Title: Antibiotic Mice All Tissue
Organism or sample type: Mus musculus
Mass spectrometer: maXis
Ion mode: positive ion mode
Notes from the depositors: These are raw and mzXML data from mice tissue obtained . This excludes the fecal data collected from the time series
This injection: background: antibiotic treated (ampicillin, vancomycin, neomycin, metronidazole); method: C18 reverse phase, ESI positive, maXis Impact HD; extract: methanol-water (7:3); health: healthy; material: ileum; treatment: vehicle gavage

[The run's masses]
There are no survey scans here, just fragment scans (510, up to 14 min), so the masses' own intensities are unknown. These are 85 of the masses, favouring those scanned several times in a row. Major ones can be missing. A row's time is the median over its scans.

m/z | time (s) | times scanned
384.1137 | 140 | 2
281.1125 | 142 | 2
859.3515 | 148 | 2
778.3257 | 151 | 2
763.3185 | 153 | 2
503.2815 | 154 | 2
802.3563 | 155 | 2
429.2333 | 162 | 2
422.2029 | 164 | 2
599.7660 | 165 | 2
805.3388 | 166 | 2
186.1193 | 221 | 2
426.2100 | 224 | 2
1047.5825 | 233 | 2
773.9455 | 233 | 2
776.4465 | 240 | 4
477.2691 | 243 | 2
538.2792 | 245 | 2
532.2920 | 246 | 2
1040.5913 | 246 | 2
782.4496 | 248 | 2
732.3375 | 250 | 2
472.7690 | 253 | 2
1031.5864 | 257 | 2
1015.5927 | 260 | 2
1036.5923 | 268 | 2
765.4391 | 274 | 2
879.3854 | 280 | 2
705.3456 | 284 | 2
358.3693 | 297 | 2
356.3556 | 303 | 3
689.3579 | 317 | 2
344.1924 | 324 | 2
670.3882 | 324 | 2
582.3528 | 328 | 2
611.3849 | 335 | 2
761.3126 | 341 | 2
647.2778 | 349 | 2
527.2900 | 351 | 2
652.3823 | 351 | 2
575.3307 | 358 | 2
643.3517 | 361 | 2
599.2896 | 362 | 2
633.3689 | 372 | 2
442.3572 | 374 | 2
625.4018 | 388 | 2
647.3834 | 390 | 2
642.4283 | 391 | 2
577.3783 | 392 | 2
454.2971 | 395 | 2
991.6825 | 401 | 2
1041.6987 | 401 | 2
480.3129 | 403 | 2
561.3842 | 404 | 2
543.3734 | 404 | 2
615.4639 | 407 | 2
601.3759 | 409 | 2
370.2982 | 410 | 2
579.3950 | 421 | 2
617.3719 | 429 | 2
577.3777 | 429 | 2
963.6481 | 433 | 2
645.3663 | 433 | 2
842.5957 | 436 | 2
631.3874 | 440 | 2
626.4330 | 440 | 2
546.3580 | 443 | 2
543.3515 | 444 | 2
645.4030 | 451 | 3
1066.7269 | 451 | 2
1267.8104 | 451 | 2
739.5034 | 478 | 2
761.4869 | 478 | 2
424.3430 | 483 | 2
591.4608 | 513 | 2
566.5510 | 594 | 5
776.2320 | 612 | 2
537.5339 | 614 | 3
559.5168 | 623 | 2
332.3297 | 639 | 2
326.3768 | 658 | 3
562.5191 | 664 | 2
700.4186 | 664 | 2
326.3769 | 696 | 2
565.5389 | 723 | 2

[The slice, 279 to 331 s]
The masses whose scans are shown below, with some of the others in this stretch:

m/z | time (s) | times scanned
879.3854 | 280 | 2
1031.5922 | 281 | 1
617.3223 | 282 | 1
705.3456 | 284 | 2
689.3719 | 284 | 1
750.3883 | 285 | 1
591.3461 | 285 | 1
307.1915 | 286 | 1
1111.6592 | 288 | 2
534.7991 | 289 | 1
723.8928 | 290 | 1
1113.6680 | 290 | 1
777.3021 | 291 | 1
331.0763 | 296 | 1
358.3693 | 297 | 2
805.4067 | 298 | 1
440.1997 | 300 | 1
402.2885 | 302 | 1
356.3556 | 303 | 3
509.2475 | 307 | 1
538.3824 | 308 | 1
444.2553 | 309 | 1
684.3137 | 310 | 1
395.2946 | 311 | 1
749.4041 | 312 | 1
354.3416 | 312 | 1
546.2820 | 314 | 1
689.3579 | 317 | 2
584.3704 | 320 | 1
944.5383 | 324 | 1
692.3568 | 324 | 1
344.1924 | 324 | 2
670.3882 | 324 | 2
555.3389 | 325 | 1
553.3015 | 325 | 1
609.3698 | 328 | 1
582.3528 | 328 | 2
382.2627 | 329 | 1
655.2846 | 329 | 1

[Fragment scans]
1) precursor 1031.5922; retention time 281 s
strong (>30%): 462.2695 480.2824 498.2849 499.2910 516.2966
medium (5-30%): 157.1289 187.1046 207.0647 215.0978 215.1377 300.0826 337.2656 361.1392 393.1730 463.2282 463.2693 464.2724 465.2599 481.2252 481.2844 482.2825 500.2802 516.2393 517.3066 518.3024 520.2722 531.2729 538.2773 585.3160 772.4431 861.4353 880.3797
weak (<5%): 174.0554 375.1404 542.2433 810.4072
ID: Ion formula C52H91N2O14S2+; adduct and structure open.
Peak assignments: 174.0554 C10H8NO2+ | 207.0647 C11H11O4+ | 215.1377 C10H19N2O3+

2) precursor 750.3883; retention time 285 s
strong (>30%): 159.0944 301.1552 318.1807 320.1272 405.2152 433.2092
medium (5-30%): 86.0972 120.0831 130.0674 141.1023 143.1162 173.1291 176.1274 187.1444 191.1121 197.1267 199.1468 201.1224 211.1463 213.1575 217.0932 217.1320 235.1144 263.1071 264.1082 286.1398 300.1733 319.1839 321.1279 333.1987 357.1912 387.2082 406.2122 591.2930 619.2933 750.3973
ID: Best ion formula, uncertain: C38H52N7O9+. A better scan would help confirm this.
Peak assignments: 86.0972 C5H12N+ | 141.1023 C7H13N2O+ | 173.1291 C8H17N2O2+ | 176.1274 C8H18NO3+ | 187.1444 C9H19N2O2+ | 199.1468 C15H19+ | 201.1224 C9H17N2O3+ | 217.0932 C7H13N4O4+ | 235.1144 C6H15N6O4+ | 263.1071 C18H15O2+ | 301.1552 C17H21N2O3+ | 318.1807 C17H24N3O3+

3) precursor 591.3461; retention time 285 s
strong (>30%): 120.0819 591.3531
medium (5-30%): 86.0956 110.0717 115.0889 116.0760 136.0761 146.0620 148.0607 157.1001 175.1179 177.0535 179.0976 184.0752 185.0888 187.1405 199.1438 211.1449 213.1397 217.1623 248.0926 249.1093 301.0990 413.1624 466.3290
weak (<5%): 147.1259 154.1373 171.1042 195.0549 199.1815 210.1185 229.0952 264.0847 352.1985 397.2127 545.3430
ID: Neutral losses: CH2O2 to 545.3430. By mass alone: 86.0956 C5H12N+.

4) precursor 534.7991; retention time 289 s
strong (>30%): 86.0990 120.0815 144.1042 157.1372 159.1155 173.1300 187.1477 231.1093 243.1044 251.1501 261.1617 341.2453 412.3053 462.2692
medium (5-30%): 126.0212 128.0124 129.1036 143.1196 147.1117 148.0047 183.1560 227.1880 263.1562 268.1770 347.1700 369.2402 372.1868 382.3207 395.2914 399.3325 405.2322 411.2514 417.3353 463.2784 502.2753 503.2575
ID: By mass alone: 147.1117 C6H15N2O2+, 129.1036 C6H13N2O+, 120.0815 C8H10N+. Possible markers: 120.0815 (phenylalanine immonium).

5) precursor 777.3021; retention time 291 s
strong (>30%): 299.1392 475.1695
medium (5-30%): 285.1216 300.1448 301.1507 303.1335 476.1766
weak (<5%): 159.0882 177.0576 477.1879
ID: Ion C39H45N4O13+, likely [M+H]+ of C39H44N4O13; structure open.
Peak assignments: 159.0882 C5H11N4O2+ | 299.1392 C17H19N2O3+ | 303.1335 C16H19N2O4+ | 476.1766 C20H30NO12+

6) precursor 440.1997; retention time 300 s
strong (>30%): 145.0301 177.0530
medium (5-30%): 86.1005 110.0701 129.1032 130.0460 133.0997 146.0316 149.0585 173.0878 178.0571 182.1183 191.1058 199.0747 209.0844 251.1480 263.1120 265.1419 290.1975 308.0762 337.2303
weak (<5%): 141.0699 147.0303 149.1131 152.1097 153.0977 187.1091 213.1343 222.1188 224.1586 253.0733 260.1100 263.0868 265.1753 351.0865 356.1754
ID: Formula candidates: C24H30N3O3S+ 0.29.

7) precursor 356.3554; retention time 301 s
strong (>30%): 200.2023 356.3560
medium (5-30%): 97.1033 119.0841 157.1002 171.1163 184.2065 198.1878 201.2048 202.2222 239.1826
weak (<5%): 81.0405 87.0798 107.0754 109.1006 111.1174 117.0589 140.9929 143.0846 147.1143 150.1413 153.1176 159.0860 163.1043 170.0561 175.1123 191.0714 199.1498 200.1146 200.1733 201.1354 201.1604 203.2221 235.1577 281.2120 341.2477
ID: Best ion formula, uncertain: C22H46NO2+. A better scan would help confirm this.

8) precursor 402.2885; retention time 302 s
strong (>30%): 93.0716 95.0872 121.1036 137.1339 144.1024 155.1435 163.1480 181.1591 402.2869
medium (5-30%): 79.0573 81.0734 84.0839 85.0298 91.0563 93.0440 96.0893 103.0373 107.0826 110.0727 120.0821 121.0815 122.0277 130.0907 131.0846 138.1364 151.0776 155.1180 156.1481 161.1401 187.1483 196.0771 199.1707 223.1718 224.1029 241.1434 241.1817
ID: Ion C21H40NO6+, likely [M+H]+ of C21H39NO6; structure open. A better scan would help confirm this.
Peak assignments: 85.0298 C4H5O2+ | 95.0872 C7H11+ | 120.0821 C8H10N+ | 131.0846 C10H11+ | 137.1339 C10H17+ | 144.1024 C7H14NO2+ | 155.1435 C10H19O+ | 163.1480 C12H19+ | 181.1591 C12H21O+ | 187.1483 C14H19+ | 199.1707 C12H23O2+ | 241.1434 C13H21O4+ | 241.1817 C14H25O3+ | 402.2869 precursor

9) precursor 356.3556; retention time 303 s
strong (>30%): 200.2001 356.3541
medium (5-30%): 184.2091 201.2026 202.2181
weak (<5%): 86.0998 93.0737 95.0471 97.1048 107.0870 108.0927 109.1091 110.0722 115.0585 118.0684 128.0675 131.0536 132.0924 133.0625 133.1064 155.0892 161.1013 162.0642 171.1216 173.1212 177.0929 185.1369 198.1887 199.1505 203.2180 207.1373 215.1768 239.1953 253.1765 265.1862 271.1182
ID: Best ion formula, uncertain: C22H46NO2+. A better scan would help confirm this.
Peak assignments: 107.0870 C8H11+ | 200.2001 C12H26NO+ | 202.2181 C12H28NO+ | 356.3541 precursor

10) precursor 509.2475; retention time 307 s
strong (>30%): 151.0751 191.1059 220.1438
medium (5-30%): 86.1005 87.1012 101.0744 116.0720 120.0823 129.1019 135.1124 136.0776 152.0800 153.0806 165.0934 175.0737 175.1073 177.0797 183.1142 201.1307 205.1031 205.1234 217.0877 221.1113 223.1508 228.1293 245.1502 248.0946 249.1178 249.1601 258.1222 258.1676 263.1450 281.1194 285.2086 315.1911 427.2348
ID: By mass alone: 116.0720 C5H10NO2+.

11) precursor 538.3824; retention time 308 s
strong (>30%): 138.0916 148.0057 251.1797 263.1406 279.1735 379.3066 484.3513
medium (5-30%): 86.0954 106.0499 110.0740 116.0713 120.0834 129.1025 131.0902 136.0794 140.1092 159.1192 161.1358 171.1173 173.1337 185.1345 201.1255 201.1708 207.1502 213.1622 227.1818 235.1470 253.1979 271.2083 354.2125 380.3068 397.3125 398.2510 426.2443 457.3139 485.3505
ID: Neutral losses: 3 H2O to 484.3513. By mass alone: 171.1173 C13H15+, 116.0713 C5H10NO2+, 106.0499 C3H8NO3+, 86.0954 C5H12N+. Possible markers: 86.0954 (leucine or isoleucine immonium).

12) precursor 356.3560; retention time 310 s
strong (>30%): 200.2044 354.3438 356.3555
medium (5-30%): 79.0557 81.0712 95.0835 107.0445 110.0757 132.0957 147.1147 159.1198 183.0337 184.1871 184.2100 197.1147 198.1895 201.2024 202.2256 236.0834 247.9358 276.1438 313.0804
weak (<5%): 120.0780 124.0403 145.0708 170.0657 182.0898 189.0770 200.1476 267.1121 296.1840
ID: By mass alone: 81.0712 C6H9+, 79.0557 C6H7+.

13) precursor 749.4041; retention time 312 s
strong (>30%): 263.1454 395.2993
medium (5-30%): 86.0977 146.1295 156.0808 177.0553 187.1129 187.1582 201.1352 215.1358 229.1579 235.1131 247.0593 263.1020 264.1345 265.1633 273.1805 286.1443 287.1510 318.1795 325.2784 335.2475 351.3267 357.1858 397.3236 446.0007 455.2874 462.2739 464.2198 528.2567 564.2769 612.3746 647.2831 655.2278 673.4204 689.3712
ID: By mass alone: 146.1295 C6H16N3O+, 86.0977 C5H12N+.

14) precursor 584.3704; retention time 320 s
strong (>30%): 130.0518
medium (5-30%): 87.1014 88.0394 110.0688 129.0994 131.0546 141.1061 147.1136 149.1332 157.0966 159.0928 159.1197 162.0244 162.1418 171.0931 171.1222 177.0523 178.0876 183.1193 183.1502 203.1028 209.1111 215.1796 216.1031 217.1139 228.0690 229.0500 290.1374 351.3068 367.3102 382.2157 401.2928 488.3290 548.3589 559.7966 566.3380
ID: By mass alone: 149.1332 C11H17+, 88.0394 C3H6NO2+.

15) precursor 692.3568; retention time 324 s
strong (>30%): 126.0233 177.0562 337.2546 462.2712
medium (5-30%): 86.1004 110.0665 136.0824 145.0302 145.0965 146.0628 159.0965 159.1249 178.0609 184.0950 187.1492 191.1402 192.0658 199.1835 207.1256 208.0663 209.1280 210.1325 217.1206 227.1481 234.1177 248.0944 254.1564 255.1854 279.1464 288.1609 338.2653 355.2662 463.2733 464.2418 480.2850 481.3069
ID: Ion C34H55NNaO12+, likely [M+Na]+ of C34H55NO12; structure open. This ion alone may not settle the call.
Peak assignments: 177.0562 C10H9O3+ | 187.1492 C14H19+ | 191.1402 C11H20NaO+ | 192.0658 C10H10NO3+ | 210.1325 C8H20NO5+ | 248.0944 C13H14NO4+ | 254.1564 C17H20NO+ | 288.1609 C17H22NO3+ | 337.2546 C24H33O+ | 338.2653 C18H37NNaO3+ | 355.2662 C24H35O2+

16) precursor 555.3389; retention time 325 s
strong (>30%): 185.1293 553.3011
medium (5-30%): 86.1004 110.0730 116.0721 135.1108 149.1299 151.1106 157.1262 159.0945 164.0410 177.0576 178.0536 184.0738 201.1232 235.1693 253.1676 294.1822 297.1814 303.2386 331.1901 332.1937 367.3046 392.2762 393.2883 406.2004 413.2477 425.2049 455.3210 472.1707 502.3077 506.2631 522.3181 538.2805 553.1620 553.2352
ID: Neutral losses: C6H10O5 to 393.2883. By mass alone: 116.0721 C5H10NO2+.

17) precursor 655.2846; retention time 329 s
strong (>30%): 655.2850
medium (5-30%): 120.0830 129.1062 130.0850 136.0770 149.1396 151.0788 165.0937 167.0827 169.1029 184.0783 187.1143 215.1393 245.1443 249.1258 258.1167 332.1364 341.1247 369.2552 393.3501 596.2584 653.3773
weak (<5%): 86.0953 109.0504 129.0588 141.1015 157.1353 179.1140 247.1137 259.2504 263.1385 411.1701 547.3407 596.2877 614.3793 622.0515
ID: By mass alone: 149.1396 C5H17N4O+, 86.0953 C5H12N+. Possible markers: 86.0953 (leucine or isoleucine immonium).

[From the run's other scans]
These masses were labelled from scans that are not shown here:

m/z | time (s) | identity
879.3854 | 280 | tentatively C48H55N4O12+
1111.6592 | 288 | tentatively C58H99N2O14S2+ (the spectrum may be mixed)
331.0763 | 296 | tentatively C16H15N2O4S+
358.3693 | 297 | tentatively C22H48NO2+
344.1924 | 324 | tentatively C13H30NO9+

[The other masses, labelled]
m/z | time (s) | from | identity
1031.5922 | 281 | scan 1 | C52H91N2O14S2+
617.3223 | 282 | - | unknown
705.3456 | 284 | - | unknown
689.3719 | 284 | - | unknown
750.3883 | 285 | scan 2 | tentatively C38H52N7O9+
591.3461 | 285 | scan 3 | unknown
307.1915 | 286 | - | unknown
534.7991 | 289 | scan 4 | unknown
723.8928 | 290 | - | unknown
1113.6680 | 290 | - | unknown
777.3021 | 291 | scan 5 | probably C39H44N4O13 [M+H]+
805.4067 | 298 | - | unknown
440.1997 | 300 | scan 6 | unknown
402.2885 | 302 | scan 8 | probably C21H39NO6 [M+H]+
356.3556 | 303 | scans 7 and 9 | tentatively C22H46NO2+
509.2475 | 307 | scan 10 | unknown
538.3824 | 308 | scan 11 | unknown
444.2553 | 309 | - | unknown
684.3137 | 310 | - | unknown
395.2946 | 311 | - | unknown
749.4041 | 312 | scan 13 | unknown
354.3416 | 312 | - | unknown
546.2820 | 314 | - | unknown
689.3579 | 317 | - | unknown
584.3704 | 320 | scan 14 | unknown
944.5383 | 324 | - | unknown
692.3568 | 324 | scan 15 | probably C34H55NO12 [M+Na]+
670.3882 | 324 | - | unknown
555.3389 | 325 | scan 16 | unknown
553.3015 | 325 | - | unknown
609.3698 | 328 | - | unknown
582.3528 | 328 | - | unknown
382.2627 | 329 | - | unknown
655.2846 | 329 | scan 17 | unknown